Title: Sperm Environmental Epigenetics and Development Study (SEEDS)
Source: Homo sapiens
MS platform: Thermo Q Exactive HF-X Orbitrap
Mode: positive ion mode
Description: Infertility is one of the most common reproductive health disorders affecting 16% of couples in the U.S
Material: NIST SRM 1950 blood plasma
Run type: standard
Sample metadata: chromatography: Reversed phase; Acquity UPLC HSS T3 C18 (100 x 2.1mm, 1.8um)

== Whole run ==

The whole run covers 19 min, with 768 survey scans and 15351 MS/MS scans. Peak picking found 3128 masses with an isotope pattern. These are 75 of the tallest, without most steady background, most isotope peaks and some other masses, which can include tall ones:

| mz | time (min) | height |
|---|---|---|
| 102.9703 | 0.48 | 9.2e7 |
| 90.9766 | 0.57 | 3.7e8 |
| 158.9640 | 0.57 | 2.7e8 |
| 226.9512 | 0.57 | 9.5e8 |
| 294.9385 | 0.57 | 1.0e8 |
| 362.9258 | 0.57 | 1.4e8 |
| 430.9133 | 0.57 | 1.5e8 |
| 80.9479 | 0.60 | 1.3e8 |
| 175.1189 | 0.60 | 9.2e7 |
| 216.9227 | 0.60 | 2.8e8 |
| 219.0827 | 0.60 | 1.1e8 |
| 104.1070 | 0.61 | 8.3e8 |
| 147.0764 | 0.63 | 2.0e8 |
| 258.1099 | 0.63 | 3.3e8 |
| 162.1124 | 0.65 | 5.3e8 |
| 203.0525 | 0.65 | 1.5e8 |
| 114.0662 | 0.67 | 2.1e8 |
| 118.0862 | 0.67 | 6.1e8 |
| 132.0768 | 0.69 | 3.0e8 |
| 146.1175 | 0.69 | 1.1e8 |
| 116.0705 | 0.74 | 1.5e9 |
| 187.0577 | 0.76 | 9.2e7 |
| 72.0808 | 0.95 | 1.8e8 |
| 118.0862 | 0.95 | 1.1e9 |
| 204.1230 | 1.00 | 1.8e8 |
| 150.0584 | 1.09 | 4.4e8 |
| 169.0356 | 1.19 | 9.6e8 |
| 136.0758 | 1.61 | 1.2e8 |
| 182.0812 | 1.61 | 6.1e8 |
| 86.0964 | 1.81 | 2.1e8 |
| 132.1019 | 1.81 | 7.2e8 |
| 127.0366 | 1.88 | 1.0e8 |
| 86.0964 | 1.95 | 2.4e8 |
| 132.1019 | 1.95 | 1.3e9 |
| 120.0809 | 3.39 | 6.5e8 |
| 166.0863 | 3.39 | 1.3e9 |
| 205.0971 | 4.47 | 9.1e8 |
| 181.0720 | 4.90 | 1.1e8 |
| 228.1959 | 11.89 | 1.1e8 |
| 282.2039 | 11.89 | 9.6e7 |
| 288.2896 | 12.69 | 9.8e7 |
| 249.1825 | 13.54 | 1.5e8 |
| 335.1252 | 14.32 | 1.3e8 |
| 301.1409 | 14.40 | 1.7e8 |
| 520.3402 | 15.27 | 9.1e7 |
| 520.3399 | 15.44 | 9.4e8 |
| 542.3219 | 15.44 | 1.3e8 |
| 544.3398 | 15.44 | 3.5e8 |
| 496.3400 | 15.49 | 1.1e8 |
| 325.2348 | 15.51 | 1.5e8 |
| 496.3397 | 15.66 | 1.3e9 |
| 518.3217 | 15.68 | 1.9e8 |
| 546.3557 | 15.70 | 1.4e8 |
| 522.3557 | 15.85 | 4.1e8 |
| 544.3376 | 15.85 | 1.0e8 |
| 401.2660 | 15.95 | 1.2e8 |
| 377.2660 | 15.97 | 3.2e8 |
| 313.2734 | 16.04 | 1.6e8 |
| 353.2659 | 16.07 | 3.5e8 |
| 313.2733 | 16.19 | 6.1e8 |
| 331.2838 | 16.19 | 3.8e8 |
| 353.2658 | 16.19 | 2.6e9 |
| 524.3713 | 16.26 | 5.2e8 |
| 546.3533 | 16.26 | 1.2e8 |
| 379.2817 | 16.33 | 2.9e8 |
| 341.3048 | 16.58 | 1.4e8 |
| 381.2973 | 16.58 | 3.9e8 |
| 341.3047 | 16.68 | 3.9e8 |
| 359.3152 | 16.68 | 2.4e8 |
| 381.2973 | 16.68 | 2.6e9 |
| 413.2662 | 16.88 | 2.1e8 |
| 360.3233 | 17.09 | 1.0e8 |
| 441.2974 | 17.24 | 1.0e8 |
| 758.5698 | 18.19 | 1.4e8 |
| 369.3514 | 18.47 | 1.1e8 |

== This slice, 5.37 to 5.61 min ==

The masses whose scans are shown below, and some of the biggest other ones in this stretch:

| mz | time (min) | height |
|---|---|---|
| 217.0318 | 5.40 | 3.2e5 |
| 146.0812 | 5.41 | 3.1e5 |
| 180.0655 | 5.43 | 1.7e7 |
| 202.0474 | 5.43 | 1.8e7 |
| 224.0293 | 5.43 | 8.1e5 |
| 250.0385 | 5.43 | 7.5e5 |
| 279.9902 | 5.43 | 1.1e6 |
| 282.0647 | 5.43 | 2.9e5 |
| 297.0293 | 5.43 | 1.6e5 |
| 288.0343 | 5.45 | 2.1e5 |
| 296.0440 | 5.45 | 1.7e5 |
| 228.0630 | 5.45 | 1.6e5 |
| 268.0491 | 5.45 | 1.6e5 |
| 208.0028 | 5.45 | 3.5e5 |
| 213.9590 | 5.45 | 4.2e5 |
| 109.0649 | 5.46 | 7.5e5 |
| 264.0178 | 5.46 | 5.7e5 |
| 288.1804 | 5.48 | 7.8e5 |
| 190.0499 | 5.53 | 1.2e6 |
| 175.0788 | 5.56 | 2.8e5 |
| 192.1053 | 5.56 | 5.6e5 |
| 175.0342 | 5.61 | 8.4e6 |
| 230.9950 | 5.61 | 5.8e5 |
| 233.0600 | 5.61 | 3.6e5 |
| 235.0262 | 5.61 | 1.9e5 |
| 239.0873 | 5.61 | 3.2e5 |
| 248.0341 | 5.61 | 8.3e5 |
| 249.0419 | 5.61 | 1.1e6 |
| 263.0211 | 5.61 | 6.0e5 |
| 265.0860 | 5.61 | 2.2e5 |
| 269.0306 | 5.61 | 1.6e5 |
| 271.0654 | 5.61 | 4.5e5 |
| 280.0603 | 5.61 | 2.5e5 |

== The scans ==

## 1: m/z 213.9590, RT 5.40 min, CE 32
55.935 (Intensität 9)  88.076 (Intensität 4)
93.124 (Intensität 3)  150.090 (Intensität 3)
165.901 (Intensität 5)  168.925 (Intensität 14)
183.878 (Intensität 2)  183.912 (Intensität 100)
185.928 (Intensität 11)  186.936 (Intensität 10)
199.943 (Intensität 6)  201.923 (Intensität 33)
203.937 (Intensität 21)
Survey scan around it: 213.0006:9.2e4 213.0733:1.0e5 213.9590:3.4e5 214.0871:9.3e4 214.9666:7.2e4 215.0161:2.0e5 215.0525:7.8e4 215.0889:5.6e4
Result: Reads as inorganic or metal-containing ion.

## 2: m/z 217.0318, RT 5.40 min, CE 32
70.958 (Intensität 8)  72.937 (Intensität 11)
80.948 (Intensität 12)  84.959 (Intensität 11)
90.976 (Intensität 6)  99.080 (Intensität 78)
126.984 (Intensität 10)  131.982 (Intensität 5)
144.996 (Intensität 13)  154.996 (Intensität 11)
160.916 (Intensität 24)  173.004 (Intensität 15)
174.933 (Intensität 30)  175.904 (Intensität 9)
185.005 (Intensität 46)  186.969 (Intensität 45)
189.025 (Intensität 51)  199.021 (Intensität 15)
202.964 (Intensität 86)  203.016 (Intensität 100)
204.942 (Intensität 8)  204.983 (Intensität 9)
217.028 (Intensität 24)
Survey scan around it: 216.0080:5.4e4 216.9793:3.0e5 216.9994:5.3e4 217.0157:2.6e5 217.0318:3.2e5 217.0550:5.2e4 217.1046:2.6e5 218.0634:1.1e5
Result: Best ion formula, uncertain: C6H10NaO7+. This spectrum alone may not be enough to confirm it. The spectrum may be mixed.

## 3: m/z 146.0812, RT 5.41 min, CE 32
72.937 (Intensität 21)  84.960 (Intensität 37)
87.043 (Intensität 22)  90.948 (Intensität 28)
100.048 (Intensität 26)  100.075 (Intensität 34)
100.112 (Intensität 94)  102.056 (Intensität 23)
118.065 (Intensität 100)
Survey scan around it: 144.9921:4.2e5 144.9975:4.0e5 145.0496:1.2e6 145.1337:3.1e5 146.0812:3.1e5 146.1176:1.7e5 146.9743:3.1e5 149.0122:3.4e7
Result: Ion formula C6H12NO3+; adduct and structure open. Another ion of the same compound would help confirm this. The spectrum may be mixed.

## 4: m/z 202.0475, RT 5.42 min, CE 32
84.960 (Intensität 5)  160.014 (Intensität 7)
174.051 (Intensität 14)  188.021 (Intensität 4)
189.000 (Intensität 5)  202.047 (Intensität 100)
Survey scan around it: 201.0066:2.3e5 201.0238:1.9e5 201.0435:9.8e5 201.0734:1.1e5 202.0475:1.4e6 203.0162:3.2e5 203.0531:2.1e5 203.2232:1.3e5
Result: Best ion formula, uncertain: C9H9NNaO3+. This scan alone may not settle the call.

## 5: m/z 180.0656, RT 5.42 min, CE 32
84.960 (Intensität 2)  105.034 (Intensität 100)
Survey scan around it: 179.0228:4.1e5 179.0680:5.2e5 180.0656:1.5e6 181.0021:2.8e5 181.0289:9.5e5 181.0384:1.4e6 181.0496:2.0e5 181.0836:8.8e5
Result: Elutes with scan 4, and together they fit one molecule, C9H9NO3, as [M+Na]+ there and [M+H]+ here. That would make the ion C9H10NO3+.
Assigned peaks:
- m/z 105.034 C7H5O+

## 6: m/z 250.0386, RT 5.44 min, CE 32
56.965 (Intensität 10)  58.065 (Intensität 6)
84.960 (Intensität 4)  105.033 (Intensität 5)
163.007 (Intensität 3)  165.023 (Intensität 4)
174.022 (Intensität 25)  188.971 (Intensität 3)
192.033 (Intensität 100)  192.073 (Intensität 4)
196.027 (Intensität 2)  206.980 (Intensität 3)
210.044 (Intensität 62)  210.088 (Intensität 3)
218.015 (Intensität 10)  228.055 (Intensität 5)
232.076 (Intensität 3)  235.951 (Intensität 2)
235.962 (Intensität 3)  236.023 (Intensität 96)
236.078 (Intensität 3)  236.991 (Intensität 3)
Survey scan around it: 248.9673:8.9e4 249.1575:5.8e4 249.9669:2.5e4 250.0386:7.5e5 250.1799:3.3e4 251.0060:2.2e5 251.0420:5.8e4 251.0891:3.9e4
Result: Likely calcium adduct ion: CaC10H12NO4+.

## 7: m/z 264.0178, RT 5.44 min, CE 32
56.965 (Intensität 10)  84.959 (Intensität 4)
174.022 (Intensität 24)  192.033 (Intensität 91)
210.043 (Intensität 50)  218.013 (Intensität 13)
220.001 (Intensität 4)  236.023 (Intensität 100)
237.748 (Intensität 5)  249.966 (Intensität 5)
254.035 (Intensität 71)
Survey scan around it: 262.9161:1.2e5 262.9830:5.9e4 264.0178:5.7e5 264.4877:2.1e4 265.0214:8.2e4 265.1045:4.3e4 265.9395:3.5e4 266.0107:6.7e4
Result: Likely calcium adduct ion: CaC10H10NO5+.

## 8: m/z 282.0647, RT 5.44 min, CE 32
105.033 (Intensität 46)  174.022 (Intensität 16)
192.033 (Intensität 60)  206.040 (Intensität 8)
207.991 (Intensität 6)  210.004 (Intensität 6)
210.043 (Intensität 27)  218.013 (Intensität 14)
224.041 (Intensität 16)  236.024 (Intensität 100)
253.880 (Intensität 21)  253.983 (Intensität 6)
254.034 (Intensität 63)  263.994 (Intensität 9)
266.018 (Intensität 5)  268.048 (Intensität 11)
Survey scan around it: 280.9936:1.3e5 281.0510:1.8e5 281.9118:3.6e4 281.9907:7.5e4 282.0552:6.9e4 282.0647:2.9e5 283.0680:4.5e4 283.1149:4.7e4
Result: Likely calcium adduct ion: CaC12H15N2O2Na+.

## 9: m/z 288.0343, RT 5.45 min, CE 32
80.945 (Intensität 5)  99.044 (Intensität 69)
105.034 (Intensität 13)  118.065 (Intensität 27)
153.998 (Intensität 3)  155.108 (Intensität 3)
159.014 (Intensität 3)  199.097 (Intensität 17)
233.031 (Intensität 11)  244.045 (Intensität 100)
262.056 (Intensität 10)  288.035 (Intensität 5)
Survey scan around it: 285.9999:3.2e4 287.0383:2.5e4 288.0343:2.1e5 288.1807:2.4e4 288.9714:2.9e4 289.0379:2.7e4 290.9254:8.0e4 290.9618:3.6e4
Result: Mass differences fit CO2 to 244.045. Low-mass fragments fit 118.065 C8H8N+, 99.044 C5H7O2+. Tentative formulas, best first: C10H10NO9+, score 0.49.

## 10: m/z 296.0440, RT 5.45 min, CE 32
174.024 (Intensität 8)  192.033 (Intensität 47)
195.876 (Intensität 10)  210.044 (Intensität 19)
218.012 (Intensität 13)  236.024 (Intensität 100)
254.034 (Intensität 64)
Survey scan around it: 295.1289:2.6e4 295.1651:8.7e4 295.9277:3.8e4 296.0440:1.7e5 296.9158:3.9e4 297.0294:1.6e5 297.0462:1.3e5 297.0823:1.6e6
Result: Mass differences fit C2H2O to 254.034, C2H4O2 to 236.024, C3H2O3 to 210.044.

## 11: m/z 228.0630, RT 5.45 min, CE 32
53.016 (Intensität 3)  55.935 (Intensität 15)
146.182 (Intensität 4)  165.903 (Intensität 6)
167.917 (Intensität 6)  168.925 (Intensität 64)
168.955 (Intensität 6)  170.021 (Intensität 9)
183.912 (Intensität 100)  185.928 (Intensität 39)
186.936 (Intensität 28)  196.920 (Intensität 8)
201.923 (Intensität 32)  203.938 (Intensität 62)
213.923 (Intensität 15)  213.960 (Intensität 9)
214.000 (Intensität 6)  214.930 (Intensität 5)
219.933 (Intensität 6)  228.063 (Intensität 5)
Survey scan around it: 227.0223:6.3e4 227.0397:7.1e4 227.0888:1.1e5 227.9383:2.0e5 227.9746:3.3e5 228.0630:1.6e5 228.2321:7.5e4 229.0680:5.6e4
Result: Reads as inorganic or metal-containing ion. The spectrum may be mixed.

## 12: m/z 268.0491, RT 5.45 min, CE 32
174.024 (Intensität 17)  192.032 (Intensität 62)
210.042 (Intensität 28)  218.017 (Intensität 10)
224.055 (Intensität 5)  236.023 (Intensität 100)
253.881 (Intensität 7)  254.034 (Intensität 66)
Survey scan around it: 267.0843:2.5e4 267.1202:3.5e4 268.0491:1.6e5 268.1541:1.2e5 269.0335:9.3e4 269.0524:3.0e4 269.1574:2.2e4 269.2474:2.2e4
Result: Likely calcium adduct ion: CaC10H14NO5+. This scan alone may not settle the call.

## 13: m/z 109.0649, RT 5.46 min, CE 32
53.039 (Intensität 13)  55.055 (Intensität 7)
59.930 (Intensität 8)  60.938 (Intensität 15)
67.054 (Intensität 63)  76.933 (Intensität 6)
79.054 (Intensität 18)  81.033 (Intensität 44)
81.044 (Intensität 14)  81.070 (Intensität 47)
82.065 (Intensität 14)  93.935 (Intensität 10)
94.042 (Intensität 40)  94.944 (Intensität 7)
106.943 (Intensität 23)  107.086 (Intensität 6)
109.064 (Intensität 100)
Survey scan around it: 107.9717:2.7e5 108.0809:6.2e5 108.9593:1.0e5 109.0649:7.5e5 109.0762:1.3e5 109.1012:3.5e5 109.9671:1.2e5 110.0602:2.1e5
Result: C7H9O+; most likely C7H8O as [M+H]+. No structure assigned.
Assigned peaks:
- m/z 109.064 C7H9O+ precursor
- m/z 94.042 C6H6O+•
- m/z 81.070 C6H9+
- m/z 81.033 C5H5O+
- m/z 79.054 C6H7+
- m/z 67.054 C5H7+
- m/z 55.055 C4H7+
- m/z 53.039 C4H5+

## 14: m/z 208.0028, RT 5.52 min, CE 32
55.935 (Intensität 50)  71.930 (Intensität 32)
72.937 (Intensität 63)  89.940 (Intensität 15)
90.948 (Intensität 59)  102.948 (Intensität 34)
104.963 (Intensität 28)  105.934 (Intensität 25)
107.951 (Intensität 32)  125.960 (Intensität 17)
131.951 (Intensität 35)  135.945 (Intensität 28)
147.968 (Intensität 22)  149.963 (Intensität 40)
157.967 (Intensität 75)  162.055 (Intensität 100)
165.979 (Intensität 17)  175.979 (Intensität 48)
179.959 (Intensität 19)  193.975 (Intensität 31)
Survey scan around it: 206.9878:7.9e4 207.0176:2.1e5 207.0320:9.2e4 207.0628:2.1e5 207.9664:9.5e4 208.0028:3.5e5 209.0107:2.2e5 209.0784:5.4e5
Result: Reads as inorganic or metal-containing ion.

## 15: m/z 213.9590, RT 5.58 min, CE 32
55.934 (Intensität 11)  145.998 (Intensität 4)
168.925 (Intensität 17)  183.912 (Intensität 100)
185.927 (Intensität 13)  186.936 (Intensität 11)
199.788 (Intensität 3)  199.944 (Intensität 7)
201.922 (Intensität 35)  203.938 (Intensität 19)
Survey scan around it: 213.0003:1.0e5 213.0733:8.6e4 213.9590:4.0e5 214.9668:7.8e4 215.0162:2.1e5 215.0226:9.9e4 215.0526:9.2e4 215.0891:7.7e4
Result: Reads as inorganic or metal-containing ion.

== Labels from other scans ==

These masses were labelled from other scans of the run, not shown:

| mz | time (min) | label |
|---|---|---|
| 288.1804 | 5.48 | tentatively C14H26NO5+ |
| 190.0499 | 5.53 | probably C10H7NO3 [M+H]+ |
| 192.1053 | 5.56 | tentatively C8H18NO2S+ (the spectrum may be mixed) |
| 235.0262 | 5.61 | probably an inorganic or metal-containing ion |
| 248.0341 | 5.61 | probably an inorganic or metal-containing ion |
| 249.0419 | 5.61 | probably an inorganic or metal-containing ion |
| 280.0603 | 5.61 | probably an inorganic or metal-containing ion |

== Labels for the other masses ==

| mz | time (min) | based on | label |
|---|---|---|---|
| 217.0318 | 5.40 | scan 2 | tentatively C6H10NaO7+ (the spectrum may be mixed) |
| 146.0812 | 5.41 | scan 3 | probably C6H12NO3+ (the spectrum may be mixed) |
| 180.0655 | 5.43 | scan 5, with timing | probably [M+H]+ of the molecule that gives 202.0474 (tentatively C9H9NO3) |
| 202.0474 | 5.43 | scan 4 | tentatively C9H9NNaO3+, which with 180.0655 and 224.0293 fits [M+Na]+ of C9H9NO3 |
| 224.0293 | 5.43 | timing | probably [M+2Na-H]+ of the molecule that gives 202.0474 (tentatively C9H9NO3) |
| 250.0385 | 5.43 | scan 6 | probably a calcium adduct ion |
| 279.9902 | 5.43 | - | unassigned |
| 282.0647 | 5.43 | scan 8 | probably a calcium adduct ion |
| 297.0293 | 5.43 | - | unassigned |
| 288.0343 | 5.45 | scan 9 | unassigned |
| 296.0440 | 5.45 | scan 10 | unassigned |
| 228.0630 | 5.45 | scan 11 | probably an inorganic or metal-containing ion |
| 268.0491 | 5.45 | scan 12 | probably a calcium adduct ion |
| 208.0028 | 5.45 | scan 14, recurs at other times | probably an inorganic or metal-containing ion (perhaps background, or a peak's tail) |
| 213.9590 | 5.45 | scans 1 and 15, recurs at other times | probably an inorganic or metal-containing ion (perhaps background, or a peak's tail) |
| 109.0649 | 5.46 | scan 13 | probably C7H8O [M+H]+ |
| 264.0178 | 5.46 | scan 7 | probably a calcium adduct ion |
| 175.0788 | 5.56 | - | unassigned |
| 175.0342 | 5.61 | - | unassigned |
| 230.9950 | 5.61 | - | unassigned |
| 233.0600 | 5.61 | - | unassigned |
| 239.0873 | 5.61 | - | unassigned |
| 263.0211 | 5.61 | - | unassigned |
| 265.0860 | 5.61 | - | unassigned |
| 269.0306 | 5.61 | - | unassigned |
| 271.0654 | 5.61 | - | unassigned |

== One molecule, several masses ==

- At 5.43 min, 3 masses probably come from one molecule, C9H9NO3: 202.0474 [M+Na]+, 180.0655 [M+H]+ and 224.0293 [M+2Na-H]+.